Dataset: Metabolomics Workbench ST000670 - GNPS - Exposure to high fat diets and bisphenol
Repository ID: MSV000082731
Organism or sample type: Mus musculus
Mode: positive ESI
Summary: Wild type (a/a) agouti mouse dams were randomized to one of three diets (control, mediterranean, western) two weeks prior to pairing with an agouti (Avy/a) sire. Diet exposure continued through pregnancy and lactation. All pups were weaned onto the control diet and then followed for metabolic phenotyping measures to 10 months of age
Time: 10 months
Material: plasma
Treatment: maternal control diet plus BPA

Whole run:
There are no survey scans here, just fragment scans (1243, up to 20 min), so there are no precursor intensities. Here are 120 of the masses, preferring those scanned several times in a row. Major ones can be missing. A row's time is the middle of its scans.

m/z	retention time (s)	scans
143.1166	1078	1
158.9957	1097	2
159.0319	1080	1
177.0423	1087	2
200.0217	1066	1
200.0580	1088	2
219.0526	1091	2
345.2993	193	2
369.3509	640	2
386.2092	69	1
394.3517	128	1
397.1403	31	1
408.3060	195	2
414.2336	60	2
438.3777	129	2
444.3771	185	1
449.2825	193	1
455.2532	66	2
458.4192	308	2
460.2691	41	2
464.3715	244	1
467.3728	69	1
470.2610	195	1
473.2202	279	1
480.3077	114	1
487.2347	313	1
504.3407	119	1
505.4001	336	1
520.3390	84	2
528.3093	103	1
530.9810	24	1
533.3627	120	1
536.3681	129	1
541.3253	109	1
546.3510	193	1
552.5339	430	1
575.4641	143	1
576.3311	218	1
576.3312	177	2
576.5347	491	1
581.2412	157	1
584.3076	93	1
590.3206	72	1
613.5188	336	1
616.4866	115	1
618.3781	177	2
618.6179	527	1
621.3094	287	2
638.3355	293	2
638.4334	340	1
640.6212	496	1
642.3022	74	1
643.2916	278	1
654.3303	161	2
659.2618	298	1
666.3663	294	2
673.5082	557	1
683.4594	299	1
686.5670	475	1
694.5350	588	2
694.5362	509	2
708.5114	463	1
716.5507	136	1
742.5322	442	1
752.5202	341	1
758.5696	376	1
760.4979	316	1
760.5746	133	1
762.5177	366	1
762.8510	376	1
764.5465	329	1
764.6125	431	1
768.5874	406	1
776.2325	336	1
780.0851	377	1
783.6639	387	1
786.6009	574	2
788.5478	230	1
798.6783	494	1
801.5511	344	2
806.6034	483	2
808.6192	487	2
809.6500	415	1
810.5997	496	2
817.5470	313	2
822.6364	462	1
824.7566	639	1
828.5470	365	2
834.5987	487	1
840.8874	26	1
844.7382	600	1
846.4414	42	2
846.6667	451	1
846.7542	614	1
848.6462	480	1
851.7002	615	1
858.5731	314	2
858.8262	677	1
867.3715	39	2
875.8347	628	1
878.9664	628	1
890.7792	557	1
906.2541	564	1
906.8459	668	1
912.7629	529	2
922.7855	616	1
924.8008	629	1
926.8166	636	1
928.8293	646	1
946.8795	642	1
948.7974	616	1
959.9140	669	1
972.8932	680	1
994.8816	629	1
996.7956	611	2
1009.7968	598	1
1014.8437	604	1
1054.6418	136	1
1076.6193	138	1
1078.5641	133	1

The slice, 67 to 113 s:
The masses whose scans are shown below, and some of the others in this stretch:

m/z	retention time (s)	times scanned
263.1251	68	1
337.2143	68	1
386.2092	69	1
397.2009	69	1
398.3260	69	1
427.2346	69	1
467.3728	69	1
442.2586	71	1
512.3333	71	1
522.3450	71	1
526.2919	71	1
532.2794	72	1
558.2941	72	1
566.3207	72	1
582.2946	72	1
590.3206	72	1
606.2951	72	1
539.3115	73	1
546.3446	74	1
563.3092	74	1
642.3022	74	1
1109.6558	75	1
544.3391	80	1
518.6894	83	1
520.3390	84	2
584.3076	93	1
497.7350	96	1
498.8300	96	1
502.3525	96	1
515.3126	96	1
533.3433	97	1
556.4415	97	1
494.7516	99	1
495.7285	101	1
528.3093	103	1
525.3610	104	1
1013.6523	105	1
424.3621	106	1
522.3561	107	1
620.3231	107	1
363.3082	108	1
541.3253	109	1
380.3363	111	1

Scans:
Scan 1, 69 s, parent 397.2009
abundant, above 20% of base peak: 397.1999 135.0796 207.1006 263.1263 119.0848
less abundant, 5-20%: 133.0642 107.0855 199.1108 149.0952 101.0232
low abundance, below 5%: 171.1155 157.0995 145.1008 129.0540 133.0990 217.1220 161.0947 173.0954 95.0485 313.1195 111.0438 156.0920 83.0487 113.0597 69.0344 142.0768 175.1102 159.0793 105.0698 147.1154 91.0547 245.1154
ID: Tentative composition C24H29O5+. Estimated probability 0.58.
Possible structures for C24H30O6 [M+H-H2O]+ (probability):
  0.10 Dimethyldibenzylidene sorbitol, Cc1ccc(C2OC3COC(c4ccc(C)c(C)c4)OC3C(C(O)CO)O2)cc1C
  0.03 Cc1cc(C)cc(C2OC3COC(c4cc(C)cc(C)c4)OC3C(C(O)CO)O2)c1
  0.87 none of these
Assigned peaks:
  397.1999: precursor
  313.1195: C22H17O2+
  263.1263: C15H19O4+
  217.1220: C14H17O2+
  207.1006: C12H15O3+
  199.1108: C14H15O+
  173.0954: C12H13O+
  171.1155: C13H15+
  161.0947: C11H13O+
  149.0952: C10H13O+
  145.1008: C11H13+
  135.0796: C9H11O+
  133.0642: C9H9O+
  129.0540: C6H9O3+
  119.0848: C9H11+
  111.0438: C6H7O2+
  107.0855: C8H11+
  101.0232: C4H5O3+
  95.0485: C6H7O+
  83.0487: C5H7O+

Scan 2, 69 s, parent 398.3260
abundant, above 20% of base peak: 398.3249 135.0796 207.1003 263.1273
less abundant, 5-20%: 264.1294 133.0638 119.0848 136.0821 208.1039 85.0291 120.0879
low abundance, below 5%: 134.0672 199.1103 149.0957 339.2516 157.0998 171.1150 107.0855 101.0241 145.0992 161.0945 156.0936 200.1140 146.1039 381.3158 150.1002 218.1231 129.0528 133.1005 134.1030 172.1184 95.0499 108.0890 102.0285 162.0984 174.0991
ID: Tentative composition C23H44NO4+. Estimated probability 0.57.
Assigned peaks:
  398.3249: precursor
  339.2516: C20H35O4+ loss of C3H9N
  207.1003: C12H15O3+
  199.1103: C14H15O+
  157.0998: C12H13+
  149.0957: C10H13O+
  135.0796: C9H11O+
  133.1005: C10H13+
  133.0638: C9H9O+
  119.0848: C9H11+
  107.0855: C8H11+
  101.0241: C4H5O3+
  95.0499: C6H7O+
  85.0291: C4H5O2+

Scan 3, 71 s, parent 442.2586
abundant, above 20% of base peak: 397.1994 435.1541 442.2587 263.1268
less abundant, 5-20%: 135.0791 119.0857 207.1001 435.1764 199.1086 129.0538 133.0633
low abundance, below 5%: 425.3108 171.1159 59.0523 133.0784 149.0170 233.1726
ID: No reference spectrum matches. No formula scored well. Precursor loses C2H7N to 397.1994. By mass alone: 119.0857 C9H11+.

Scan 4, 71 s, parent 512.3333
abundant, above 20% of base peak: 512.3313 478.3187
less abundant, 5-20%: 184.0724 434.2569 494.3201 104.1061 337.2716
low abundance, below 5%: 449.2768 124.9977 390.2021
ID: Tentative composition C24H51NO8P+. This scan alone may not settle the call.

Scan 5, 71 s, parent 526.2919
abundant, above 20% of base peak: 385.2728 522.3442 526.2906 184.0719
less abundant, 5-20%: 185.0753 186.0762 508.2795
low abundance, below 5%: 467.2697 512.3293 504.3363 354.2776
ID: The ion is C27H45NO7P+. Estimated probability 0.96.
Assigned peaks:
  526.2906: precursor
  508.2795: C27H43NO6P+ loss of H2O
  385.2728: C25H37O3+
  184.0719: C5H15NO4P+

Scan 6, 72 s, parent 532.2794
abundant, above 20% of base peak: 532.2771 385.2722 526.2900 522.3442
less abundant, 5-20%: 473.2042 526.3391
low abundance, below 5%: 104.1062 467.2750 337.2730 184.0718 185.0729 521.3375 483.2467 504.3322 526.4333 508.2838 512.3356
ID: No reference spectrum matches. No formula scored well. Precursor loses C3H9N to 473.2042. By mass alone: 104.1062 C5H14NO+.

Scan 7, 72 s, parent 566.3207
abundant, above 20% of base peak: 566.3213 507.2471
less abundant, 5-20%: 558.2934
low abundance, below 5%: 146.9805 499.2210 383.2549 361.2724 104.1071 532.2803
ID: C28H50NNaO7P+; most likely C28H50NO7P as [M+Na]+. No structure assigned. Estimated probability 0.98. Class: Glycerophospholipids.
Assigned peaks:
  566.3213: precursor
  507.2471: C25H41NaO7P+ loss of C3H9N
  146.9805: C2H5NaO4P+

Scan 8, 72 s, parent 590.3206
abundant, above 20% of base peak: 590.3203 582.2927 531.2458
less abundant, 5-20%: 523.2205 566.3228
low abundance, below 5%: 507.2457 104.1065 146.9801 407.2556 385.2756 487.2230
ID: The ion is C30H50NNaO7P+.

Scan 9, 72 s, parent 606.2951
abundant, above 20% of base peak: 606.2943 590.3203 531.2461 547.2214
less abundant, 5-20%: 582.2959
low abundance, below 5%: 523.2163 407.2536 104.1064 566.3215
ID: Tentative composition C30H50KNO7P+. Another ion of the same compound would help confirm this.

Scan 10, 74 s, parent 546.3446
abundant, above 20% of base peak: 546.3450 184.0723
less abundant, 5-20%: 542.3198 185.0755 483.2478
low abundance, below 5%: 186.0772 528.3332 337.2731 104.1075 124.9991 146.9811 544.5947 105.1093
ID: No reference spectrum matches. No formula scored well. Precursor loses H2O to 528.3332. By mass alone: 104.1075 C5H14NO+.

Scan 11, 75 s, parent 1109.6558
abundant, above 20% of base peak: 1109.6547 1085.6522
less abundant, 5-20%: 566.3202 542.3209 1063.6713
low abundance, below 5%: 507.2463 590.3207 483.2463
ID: Comes out with scan 7, and the two masses fit one molecule, C28H50NO7P, as [M+Na]+ there and [2M+Na]+ here. That would make the ion C56H100N2NaO14P2+.

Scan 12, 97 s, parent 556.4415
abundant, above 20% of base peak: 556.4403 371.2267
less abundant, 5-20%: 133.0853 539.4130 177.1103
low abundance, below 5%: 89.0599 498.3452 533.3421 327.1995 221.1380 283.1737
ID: C28H62NO9+; most likely C28H58O9 as [M+NH4]+. No structure assigned. Estimated probability 0.99.
Possible structures for C28H58O9 [M+NH4]+ (probability):
  0.55 Octaethylene glycol monododecyl ether, CCCCCCCCCCCCOCCOCCOCCOCCOCCOCCOCCOCCO
  0.45 none of these
Assigned peaks:
  556.4403: precursor
  539.4130: C28H59O9+ loss of NH3
  371.2267: C16H35O9+
  327.1995: C14H31O8+
  133.0853: C6H13O3+
  89.0599: C4H9O2+

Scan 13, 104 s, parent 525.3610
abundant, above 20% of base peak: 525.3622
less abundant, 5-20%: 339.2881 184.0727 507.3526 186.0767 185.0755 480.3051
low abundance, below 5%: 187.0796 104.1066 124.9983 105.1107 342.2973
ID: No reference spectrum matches. No formula scored well. Precursor loses H2O to 507.3526, C2H7N to 480.3051. By mass alone: 104.1066 C5H14NO+.

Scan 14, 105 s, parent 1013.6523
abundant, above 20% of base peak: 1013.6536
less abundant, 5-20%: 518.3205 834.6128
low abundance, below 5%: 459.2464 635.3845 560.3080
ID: Tentative composition C48H100N2NaO14P2+. This scan alone may not settle the call. Estimated probability 0.72.

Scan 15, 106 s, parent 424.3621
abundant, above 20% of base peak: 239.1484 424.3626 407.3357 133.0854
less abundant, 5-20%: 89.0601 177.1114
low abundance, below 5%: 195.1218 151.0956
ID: Likely Laureth-5, CCCCCCCCCCCCOCCOCCOCCOCCOCCO or a close isomer (C22H46O6, [M+NH4]+). Estimated probability 0.78. Class: Organooxygen compounds.
Assigned peaks:
  424.3626: precursor
  407.3357: C22H47O6+ loss of NH3
  239.1484: C10H23O6+

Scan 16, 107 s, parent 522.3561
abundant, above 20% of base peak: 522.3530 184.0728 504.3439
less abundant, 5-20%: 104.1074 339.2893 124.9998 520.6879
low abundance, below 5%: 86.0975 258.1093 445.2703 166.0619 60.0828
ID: Fragments are those of a lysophosphatidylcholine. Mass fits LPC 18:1, C26H52NO7P, as [M+H]+.
Assigned peaks:
  522.3530: precursor
  504.3439: C26H51NO6P+ loss of H2O
  445.2703: C23H42O6P+
  339.2893: C21H39O3+
  258.1093: C8H21NO6P+
  184.0728: C5H15NO4P+
  124.9998: C2H6O4P+
  104.1074: C5H14NO+

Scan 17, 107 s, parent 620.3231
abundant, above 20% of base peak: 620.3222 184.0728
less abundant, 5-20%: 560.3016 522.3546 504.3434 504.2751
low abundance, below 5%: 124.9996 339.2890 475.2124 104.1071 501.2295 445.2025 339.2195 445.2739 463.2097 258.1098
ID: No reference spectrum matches. No formula scored well. Precursor loses C2H4O2 to 560.3016. By mass alone: 104.1071 C5H14NO+.

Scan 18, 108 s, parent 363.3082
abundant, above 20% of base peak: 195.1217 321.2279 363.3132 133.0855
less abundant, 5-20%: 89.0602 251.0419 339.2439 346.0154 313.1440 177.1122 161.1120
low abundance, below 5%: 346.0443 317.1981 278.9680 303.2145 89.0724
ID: Tentative composition C20H43O5+. Another ion of the same compound would help confirm this. Estimated probability 0.54.
Assigned peaks:
  363.3132: precursor
  195.1217: C8H19O5+

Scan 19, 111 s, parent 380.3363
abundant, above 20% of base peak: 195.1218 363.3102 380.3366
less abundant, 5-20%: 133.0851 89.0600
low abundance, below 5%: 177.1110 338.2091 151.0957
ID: Likely 3,6,9,12-Tetraoxatetracosan-1-ol, CCCCCCCCCCCCOCCOCCOCCOCCO or a close isomer (C20H42O5, [M+NH4]+). Estimated probability 0.79.
Assigned peaks:
  380.3366: precursor
  363.3102: C20H43O5+ loss of NH3
  195.1218: C8H19O5+

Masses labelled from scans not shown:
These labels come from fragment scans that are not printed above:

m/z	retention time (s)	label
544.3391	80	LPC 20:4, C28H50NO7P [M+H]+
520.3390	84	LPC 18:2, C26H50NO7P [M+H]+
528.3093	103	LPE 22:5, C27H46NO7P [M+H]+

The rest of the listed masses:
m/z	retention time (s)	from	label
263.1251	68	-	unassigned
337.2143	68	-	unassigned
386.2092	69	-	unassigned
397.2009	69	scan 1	tentatively C24H29O5+
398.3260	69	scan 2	tentatively C23H44NO4+
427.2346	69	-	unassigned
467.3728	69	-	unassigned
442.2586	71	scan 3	unassigned
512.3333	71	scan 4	tentatively C24H51NO8P+
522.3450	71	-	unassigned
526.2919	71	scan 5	C27H45NO7P+
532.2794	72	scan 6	unassigned
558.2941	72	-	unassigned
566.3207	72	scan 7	probably C28H50NO7P [M+Na]+
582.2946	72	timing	probably [M+K]+ of the molecule that gives 566.3207 (C28H50NO7P)
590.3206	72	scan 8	probably C30H50NNaO7P+
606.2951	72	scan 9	tentatively C30H50KNO7P+
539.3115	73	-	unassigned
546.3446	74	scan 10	unassigned
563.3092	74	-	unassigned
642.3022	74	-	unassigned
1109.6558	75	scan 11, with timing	probably [2M+Na]+ of the molecule that gives 566.3207 (C28H50NO7P)
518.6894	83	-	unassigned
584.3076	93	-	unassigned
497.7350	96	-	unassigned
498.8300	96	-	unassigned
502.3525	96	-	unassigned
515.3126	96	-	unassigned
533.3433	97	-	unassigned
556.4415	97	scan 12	probably C28H58O9 [M+NH4]+, in a PEG-type series, so probably a contaminant
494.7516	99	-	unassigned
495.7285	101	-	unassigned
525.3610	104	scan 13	unassigned
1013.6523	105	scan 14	tentatively C48H100N2NaO14P2+
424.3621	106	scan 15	likely Laureth-5 or an isomer, C22H46O6 [M+NH4]+, usually a lab contaminant
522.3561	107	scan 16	LPC 18:1, C26H52NO7P [M+H]+
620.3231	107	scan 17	unassigned
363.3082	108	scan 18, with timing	probably [M+H]+ of the molecule that gives 380.3363 (likely 3,6,9,12-Tetraoxatetracosan-1-ol or an isomer), usually a lab contaminant
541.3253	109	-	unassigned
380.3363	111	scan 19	likely 3,6,9,12-Tetraoxatetracosan-1-ol or an isomer, C20H42O5 [M+NH4]+, usually a lab contaminant

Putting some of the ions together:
- At 72 s, 3 masses probably come from one molecule, C28H50NO7P: 566.3207 [M+Na]+, 582.2946 [M+K]+ and 1109.6558 [2M+Na]+.
- At 111 s, 2 masses probably come from one molecule, likely 3,6,9,12-Tetraoxatetracosan-1-ol or an isomer (C20H42O5), usually a lab contaminant: 380.3363 [M+NH4]+ and 363.3082 [M+H]+.